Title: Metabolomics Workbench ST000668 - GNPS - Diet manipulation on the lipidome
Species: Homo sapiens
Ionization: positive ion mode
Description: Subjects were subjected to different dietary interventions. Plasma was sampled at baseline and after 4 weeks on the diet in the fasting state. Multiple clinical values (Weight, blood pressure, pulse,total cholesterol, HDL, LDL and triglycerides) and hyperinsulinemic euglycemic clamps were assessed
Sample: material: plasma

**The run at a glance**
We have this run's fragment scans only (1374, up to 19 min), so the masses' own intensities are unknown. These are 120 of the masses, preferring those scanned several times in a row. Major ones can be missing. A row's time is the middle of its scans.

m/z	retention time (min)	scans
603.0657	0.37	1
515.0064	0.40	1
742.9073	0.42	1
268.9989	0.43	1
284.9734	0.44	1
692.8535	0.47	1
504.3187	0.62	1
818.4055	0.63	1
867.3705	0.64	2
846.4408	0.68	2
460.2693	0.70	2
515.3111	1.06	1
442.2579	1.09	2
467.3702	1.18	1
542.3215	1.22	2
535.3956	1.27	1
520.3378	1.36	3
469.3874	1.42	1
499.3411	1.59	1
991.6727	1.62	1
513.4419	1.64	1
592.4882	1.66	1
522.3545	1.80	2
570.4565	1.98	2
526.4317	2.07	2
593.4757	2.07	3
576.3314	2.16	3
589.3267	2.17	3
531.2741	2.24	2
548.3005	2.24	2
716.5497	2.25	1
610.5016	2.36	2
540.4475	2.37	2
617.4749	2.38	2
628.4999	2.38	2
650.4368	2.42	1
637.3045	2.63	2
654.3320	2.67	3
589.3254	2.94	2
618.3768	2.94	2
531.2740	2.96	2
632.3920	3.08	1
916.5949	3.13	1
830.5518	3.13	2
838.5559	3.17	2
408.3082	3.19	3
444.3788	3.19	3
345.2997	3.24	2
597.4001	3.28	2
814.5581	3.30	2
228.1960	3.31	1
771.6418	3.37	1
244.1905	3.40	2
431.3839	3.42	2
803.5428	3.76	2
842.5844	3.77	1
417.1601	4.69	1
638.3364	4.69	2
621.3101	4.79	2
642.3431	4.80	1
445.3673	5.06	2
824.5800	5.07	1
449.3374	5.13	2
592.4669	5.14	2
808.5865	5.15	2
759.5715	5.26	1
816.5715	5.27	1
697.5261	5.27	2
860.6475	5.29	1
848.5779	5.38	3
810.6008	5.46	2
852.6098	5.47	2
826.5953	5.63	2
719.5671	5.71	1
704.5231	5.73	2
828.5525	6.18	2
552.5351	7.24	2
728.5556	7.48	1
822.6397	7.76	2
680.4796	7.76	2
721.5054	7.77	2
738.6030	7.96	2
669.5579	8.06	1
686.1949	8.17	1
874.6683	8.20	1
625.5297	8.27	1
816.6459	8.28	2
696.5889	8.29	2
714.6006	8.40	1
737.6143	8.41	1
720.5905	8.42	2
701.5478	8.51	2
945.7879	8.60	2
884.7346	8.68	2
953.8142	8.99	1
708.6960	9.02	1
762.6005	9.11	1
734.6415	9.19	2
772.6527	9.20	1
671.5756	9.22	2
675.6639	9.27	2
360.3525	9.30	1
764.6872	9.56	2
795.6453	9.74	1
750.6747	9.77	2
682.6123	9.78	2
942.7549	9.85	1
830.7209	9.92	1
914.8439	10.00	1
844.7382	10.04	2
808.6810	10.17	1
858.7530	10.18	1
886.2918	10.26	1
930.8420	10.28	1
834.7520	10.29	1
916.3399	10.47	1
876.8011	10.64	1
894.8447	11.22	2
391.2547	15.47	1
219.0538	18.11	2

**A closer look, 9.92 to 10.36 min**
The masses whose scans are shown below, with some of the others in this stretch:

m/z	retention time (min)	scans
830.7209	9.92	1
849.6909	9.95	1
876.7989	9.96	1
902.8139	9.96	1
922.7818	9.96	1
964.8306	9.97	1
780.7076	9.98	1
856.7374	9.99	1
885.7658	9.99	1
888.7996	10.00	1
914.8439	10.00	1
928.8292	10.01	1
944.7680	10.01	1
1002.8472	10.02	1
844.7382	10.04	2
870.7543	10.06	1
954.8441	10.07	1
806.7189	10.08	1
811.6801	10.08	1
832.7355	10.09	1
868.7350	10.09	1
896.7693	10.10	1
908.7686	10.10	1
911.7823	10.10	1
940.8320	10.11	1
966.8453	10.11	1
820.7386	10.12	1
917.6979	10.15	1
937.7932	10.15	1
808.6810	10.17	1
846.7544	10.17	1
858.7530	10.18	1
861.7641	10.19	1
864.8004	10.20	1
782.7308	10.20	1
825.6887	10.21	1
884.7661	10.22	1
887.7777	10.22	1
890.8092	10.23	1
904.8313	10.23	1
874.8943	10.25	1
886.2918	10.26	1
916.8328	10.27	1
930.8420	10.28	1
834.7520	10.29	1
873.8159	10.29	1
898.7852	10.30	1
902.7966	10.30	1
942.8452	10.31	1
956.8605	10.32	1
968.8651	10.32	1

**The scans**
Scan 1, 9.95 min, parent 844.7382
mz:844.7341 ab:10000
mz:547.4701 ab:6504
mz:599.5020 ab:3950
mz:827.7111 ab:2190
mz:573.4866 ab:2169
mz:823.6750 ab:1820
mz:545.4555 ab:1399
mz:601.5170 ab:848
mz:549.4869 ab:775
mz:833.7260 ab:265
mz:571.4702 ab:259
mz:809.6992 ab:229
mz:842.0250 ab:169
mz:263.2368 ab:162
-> Lipid: TG 50:4 (C53H94O6, [M+NH4]+).
Fragment ions:
- 844.7341 C53H98NO6+ precursor
- 827.7111 C53H95O6+
- 601.5170 C39H69O4+
- 599.5020 C39H67O4+
- 573.4866 C37H65O4+
- 549.4869 C35H65O4+
- 547.4701 C35H63O4+
- 545.4555 C35H61O4+

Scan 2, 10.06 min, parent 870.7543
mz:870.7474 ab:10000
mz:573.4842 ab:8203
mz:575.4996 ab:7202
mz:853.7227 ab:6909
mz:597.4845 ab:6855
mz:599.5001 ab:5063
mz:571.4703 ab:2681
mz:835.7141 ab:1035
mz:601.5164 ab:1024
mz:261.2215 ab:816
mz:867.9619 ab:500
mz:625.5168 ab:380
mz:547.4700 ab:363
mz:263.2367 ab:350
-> triacylglycerol; TG 52:5; C55H96O6; [M+NH4]+. Sum composition; the individual chains are not resolved.
Fragment ions:
- 870.7474 C55H100NO6+ precursor
- 853.7227 C55H97O6+
- 835.7141 C55H95O5+
- 625.5168 C41H69O4+
- 601.5164 C39H69O4+
- 599.5001 C39H67O4+
- 597.4845 C39H65O4+
- 575.4996 C37H67O4+
- 573.4842 C37H65O4+
- 571.4703 C37H63O4+
- 547.4700 C35H63O4+
- 263.2367 C18H31O+
- 261.2215 C18H29O+

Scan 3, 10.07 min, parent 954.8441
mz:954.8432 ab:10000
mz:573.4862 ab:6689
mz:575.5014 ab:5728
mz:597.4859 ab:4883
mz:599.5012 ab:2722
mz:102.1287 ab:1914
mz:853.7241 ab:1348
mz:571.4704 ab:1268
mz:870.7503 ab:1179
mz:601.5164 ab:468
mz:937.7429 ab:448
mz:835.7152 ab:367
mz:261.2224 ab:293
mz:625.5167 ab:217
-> Ion formula C61H112NO6+; adduct and structure open. Class: Glycerolipids.
Fragment ions:
- 954.8432 C61H112NO6+ precursor
- 870.7503 C55H100NO6+
- 853.7241 C55H97O6+
- 601.5164 C39H69O4+
- 599.5012 C39H67O4+
- 597.4859 C39H65O4+
- 575.5014 C37H67O4+
- 573.4862 C37H65O4+
- 571.4704 C37H63O4+
- 261.2224 C18H29O+

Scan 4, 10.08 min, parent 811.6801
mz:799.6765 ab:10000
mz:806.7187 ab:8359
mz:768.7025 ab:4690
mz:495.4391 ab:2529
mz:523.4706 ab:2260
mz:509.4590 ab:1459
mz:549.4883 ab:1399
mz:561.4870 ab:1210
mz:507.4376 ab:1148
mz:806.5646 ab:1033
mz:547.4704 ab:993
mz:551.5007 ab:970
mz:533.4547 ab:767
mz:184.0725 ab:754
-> Best ion formula, uncertain: C50H92NaO6+.
Fragment ions:
- 509.4590 C32H61O4+

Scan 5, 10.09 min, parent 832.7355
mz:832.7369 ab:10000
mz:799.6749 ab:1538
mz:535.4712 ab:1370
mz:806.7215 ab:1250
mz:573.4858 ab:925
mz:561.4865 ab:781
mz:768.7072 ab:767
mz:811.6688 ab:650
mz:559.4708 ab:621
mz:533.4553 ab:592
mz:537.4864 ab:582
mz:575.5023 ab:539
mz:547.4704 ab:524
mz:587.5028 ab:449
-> Ion formula C52H98NO6+; adduct and structure open. Class: Glycerolipids.
Fragment ions:
- 832.7369 C52H98NO6+ precursor
- 806.7215 C50H96NO6+
- 768.7072 C47H94NO6+
- 587.5028 C38H67O4+
- 575.5023 C37H67O4+
- 573.4858 C37H65O4+
- 561.4865 C36H65O4+
- 559.4708 C36H63O4+
- 547.4704 C35H63O4+
- 537.4864 C34H65O4+
- 535.4712 C34H63O4+
- 533.4553 C34H61O4+

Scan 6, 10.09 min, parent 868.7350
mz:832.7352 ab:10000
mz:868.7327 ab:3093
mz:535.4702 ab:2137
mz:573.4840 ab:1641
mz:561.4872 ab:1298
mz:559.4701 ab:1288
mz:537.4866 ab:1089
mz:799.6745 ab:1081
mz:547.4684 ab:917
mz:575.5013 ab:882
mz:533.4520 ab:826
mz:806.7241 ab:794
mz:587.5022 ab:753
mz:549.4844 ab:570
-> Best ion formula, uncertain: C55H98NO6+.

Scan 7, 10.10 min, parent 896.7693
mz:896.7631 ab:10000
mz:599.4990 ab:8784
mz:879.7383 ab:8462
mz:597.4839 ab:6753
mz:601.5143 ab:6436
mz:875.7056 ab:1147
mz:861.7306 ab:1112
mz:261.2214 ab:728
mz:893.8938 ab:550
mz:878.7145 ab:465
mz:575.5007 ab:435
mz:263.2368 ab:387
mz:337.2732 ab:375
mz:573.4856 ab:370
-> triacylglycerol; TG 54:6; C57H98O6; [M+NH4]+. Sum composition; the individual chains are not resolved.
Fragment ions:
- 896.7631 C57H102NO6+ precursor
- 879.7383 C57H99O6+
- 861.7306 C57H97O5+
- 601.5143 C39H69O4+
- 599.4990 C39H67O4+
- 597.4839 C39H65O4+
- 575.5007 C37H67O4+
- 573.4856 C37H65O4+
- 337.2732 C21H37O3+
- 263.2368 C18H31O+
- 261.2214 C18H29O+

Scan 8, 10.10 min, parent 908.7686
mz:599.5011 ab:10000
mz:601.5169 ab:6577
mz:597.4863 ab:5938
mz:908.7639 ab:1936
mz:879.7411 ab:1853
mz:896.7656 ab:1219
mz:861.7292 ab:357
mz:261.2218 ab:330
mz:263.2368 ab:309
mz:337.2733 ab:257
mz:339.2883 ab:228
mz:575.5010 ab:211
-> C58H102NO6+; most likely C58H98O6 as [M+NH4]+. No structure assigned.
Fragment ions:
- 908.7639 C58H102NO6+ precursor
- 879.7411 C57H99O6+
- 601.5169 C39H69O4+
- 599.5011 C39H67O4+
- 597.4863 C39H65O4+

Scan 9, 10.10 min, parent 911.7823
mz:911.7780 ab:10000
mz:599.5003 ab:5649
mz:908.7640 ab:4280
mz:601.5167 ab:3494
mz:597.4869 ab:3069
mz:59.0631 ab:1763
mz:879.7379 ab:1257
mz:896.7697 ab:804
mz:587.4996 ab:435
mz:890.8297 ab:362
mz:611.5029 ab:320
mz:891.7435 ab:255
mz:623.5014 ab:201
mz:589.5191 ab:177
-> Ion formula C57H103N2O6+; adduct and structure open. This ion alone may not settle the call.

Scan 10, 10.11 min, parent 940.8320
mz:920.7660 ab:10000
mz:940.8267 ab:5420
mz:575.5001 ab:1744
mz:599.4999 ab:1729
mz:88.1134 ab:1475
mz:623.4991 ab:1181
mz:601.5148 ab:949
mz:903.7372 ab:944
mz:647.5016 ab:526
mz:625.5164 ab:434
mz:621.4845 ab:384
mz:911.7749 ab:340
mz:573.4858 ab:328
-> Best ion formula, uncertain: C60H110NO6+. Some main peaks are unassigned, so the spectrum may be mixed.

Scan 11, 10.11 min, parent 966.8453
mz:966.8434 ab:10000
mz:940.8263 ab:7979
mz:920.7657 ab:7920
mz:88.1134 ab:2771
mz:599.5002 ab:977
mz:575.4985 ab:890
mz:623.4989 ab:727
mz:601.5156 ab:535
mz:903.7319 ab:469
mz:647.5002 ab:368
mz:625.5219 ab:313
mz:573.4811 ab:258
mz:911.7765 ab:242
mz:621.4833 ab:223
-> Best ion formula, uncertain: C62H112NO6+.

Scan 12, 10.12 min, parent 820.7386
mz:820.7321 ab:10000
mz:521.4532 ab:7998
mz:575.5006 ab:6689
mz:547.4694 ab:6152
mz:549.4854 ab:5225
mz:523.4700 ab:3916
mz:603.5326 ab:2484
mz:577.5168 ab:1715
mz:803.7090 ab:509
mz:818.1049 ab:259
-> Level 3: TG 48:2 | C51H94O6 | [M+NH4]+. Sum composition; the individual chains are not resolved.
Fragment ions:
- 820.7321 C51H98NO6+ precursor
- 803.7090 C51H95O6+
- 603.5326 C39H71O4+
- 577.5168 C37H69O4+
- 575.5006 C37H67O4+
- 549.4854 C35H65O4+
- 547.4694 C35H63O4+
- 523.4700 C33H63O4+
- 521.4532 C33H61O4+

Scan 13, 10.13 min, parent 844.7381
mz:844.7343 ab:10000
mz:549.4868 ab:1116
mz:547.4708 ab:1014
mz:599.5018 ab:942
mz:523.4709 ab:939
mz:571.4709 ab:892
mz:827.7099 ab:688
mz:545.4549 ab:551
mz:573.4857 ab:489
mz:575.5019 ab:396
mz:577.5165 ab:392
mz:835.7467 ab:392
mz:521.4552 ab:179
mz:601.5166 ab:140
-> Lipid: TG 50:4 (C53H94O6, [M+NH4]+).
Fragment ions:
- 844.7343 C53H98NO6+ precursor
- 827.7099 C53H95O6+
- 601.5166 C39H69O4+
- 599.5018 C39H67O4+
- 577.5165 C37H69O4+
- 575.5019 C37H67O4+
- 573.4857 C37H65O4+
- 571.4709 C37H63O4+
- 549.4868 C35H65O4+
- 547.4708 C35H63O4+
- 545.4549 C35H61O4+
- 523.4709 C33H63O4+
- 521.4552 C33H61O4+

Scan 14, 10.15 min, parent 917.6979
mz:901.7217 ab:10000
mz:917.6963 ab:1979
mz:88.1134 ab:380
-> Appears at about the same time as scan 7, and together they fit one molecule, C57H98O6, as [M+NH4]+ there and [M+K]+ here. That would make the ion C57H98KO6+.

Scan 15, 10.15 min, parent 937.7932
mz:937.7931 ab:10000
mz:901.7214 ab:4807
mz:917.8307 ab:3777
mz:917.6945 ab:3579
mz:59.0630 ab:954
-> Ion formula C59H105N2O6+; adduct and structure open. This ion alone may not settle the call. Some main peaks are unassigned, so the spectrum may be mixed.

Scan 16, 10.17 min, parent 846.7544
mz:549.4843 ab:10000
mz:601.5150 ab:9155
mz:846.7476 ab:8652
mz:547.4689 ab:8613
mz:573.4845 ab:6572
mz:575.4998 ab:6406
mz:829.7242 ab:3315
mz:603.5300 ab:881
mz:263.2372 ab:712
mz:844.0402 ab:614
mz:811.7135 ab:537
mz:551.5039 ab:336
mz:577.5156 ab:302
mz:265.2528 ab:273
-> triacylglycerol; TG 50:3; C53H96O6; [M+NH4]+. Only the total of carbons and double bonds is known.
Fragment ions:
- 846.7476 C53H100NO6+ precursor
- 829.7242 C53H97O6+
- 811.7135 C53H95O5+
- 603.5300 C39H71O4+
- 601.5150 C39H69O4+
- 575.4998 C37H67O4+
- 573.4845 C37H65O4+
- 549.4843 C35H65O4+
- 547.4689 C35H63O4+
- 263.2372 C18H31O+

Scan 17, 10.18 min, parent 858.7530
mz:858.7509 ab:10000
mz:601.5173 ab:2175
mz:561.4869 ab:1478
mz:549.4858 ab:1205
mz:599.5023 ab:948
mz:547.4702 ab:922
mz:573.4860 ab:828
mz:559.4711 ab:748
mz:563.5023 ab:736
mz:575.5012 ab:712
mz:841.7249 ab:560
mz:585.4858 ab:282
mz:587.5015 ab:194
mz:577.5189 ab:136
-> Level 3: TG 51:4 | C54H96O6 | [M+NH4]+. Sum composition; the individual chains are not resolved.
Fragment ions:
- 858.7509 C54H100NO6+ precursor
- 841.7249 C54H97O6+
- 601.5173 C39H69O4+
- 599.5023 C39H67O4+
- 587.5015 C38H67O4+
- 585.4858 C38H65O4+
- 577.5189 C37H69O4+
- 575.5012 C37H67O4+
- 573.4860 C37H65O4+
- 563.5023 C36H67O4+
- 561.4869 C36H65O4+
- 559.4711 C36H63O4+
- 549.4858 C35H65O4+
- 547.4702 C35H63O4+

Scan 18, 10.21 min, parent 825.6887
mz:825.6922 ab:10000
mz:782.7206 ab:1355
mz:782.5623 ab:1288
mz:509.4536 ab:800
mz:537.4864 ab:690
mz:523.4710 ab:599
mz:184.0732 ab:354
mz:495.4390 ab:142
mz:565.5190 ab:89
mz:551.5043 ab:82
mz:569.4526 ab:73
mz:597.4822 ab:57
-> Best ion formula, uncertain: C51H94NaO6+. This ion alone may not settle the call.

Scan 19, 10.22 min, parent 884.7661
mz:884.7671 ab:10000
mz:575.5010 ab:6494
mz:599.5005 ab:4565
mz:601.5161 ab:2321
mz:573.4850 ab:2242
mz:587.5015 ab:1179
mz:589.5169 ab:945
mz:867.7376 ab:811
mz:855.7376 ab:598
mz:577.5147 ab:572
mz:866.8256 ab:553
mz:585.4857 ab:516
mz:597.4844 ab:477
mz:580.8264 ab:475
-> Level 3: TG 53:5 | C56H98O6 | [M+NH4]+. Sum composition; the individual chains are not resolved.
Fragment ions:
- 884.7671 C56H102NO6+ precursor
- 867.7376 C56H99O6+
- 855.7376 C55H99O6+
- 601.5161 C39H69O4+
- 599.5005 C39H67O4+
- 597.4844 C39H65O4+
- 589.5169 C38H69O4+
- 587.5015 C38H67O4+
- 585.4857 C38H65O4+
- 577.5147 C37H69O4+
- 575.5010 C37H67O4+
- 573.4850 C37H65O4+

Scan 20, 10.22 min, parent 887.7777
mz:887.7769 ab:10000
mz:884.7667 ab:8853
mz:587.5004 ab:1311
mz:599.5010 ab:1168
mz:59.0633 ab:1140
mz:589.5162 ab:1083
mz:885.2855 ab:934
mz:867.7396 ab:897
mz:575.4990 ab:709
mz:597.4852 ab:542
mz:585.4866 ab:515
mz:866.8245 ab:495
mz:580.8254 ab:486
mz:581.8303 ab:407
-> Ion formula C55H103N2O6+; adduct and structure open. This ion alone may not settle the call.

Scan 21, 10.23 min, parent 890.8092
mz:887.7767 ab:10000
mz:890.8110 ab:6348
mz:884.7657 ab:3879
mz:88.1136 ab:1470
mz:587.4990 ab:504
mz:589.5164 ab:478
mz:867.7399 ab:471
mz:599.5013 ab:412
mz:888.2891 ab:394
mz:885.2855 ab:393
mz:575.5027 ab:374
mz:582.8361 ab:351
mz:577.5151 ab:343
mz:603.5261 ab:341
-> Best ion formula, uncertain: C56H108NO6+. A better scan would help confirm this. Some main peaks are unassigned, so the spectrum may be mixed.

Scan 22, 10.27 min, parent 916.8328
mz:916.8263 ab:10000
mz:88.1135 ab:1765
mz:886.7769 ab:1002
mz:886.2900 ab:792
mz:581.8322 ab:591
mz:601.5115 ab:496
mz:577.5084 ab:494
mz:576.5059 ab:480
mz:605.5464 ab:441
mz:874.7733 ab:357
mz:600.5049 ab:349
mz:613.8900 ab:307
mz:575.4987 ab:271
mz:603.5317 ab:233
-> Best ion formula, uncertain: C58H110NO6+. A better scan would help confirm this.

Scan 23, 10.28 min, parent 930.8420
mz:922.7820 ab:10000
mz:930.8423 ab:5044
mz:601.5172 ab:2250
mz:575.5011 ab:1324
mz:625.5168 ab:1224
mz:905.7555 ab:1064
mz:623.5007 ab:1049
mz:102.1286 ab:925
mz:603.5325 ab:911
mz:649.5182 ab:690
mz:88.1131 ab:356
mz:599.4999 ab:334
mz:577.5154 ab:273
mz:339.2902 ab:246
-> Best ion formula, uncertain: C59H112NO6+. Some main peaks are unassigned, so the spectrum may be mixed.

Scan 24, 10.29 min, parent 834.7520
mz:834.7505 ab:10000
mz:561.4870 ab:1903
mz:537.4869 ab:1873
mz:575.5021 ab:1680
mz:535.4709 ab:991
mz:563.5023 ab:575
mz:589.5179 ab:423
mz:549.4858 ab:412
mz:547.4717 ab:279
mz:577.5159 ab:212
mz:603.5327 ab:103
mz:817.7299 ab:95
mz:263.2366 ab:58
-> [M+NH4]+ of TG 49:2, C52H96O6 (rule-based lipid annotation).
Fragment ions:
- 834.7505 C52H100NO6+ precursor
- 817.7299 C52H97O6+
- 603.5327 C39H71O4+
- 589.5179 C38H69O4+
- 577.5159 C37H69O4+
- 575.5021 C37H67O4+
- 563.5023 C36H67O4+
- 561.4870 C36H65O4+
- 549.4858 C35H65O4+
- 547.4717 C35H63O4+
- 537.4869 C34H65O4+
- 535.4709 C34H63O4+

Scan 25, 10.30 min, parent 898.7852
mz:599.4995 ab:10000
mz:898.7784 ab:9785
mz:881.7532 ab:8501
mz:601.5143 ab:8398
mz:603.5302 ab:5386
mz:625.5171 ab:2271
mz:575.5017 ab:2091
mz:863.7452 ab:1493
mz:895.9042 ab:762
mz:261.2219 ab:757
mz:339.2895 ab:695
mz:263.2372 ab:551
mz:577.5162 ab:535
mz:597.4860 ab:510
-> Level 3: TG 54:5 | C57H100O6 | [M+NH4]+.
Fragment ions:
- 898.7784 C57H104NO6+ precursor
- 881.7532 C57H101O6+
- 863.7452 C57H99O5+
- 625.5171 C41H69O4+
- 603.5302 C39H71O4+
- 601.5143 C39H69O4+
- 599.4995 C39H67O4+
- 597.4860 C39H65O4+
- 577.5162 C37H69O4+
- 575.5017 C37H67O4+
- 339.2895 C21H39O3+
- 263.2372 C18H31O+
- 261.2219 C18H29O+

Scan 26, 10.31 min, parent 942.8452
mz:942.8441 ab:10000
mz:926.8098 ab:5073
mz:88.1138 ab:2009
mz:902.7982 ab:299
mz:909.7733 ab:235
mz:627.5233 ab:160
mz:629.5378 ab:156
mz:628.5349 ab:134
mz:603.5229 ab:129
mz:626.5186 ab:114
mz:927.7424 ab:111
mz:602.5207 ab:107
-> Best ion formula, uncertain: C60H110NO6+. What was isolated is the M+2 isotope of that ion.

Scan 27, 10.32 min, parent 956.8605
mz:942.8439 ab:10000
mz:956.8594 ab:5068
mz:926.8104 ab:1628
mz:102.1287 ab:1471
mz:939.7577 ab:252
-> Best ion formula, uncertain: C61H114NO6+. A better scan would help confirm this.
Fragment ions:
- 956.8594 C61H114NO6+ precursor
- 942.8439 C60H112NO6+
- 926.8104 C59H108NO6+

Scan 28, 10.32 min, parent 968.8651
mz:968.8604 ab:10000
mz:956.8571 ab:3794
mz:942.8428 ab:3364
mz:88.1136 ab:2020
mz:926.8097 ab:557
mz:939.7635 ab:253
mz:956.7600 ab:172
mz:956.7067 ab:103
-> Best ion formula, uncertain: C62H114NO6+. Class: Glycerolipids.
Fragment ions:
- 968.8604 C62H114NO6+ precursor
- 942.8428 C60H112NO6+
- 926.8097 C59H108NO6+

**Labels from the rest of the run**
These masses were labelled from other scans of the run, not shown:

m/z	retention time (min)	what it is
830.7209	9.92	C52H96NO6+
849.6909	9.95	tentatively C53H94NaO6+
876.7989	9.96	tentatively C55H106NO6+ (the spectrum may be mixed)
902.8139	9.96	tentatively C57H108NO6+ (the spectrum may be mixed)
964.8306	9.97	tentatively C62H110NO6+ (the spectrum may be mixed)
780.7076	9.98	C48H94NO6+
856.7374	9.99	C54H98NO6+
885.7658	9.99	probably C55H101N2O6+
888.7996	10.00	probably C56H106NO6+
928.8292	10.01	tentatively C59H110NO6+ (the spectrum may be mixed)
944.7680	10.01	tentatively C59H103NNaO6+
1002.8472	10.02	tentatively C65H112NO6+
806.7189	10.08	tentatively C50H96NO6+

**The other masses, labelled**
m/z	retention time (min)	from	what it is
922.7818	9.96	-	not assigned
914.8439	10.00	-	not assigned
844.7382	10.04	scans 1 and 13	TG 50:4, C53H94O6 [M+NH4]+
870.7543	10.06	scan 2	TG 52:5, C55H96O6 [M+NH4]+
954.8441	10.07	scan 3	C61H112NO6+
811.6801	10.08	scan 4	tentatively C50H92NaO6+
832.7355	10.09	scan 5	C52H98NO6+
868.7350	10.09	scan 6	tentatively C55H98NO6+
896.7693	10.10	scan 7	TG 54:6, C57H98O6 [M+NH4]+
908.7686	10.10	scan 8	probably C58H98O6 [M+NH4]+
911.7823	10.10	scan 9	probably C57H103N2O6+
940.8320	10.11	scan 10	tentatively C60H110NO6+ (the spectrum may be mixed)
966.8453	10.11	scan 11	tentatively C62H112NO6+
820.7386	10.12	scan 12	TG 48:2, C51H94O6 [M+NH4]+
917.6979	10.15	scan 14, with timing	probably [M+K]+ of the molecule that gives 896.7693 (TG 54:6)
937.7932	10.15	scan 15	probably C59H105N2O6+ (the spectrum may be mixed)
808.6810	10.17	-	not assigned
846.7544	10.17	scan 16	TG 50:3, C53H96O6 [M+NH4]+
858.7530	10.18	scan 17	TG 51:4, C54H96O6 [M+NH4]+
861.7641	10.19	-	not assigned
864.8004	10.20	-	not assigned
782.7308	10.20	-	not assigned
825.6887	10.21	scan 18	tentatively C51H94NaO6+
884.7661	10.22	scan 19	TG 53:5, C56H98O6 [M+NH4]+
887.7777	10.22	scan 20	probably C55H103N2O6+
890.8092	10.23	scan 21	tentatively C56H108NO6+ (the spectrum may be mixed)
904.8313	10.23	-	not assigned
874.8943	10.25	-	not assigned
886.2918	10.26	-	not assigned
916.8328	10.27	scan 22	tentatively C58H110NO6+
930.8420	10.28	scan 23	tentatively C59H112NO6+ (the spectrum may be mixed)
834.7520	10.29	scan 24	TG 49:2, C52H96O6 [M+NH4]+
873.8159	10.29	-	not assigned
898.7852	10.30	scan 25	TG 54:5, C57H100O6 [M+NH4]+
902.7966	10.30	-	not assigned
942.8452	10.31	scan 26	perhaps an isotope peak of C60H110NO6+
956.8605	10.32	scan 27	tentatively C61H114NO6+
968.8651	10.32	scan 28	tentatively C62H114NO6+

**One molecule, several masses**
- At 10.10 min, 2 masses probably come from one molecule, TG 54:6 (C57H98O6): 896.7693 [M+NH4]+ and 917.6979 [M+K]+.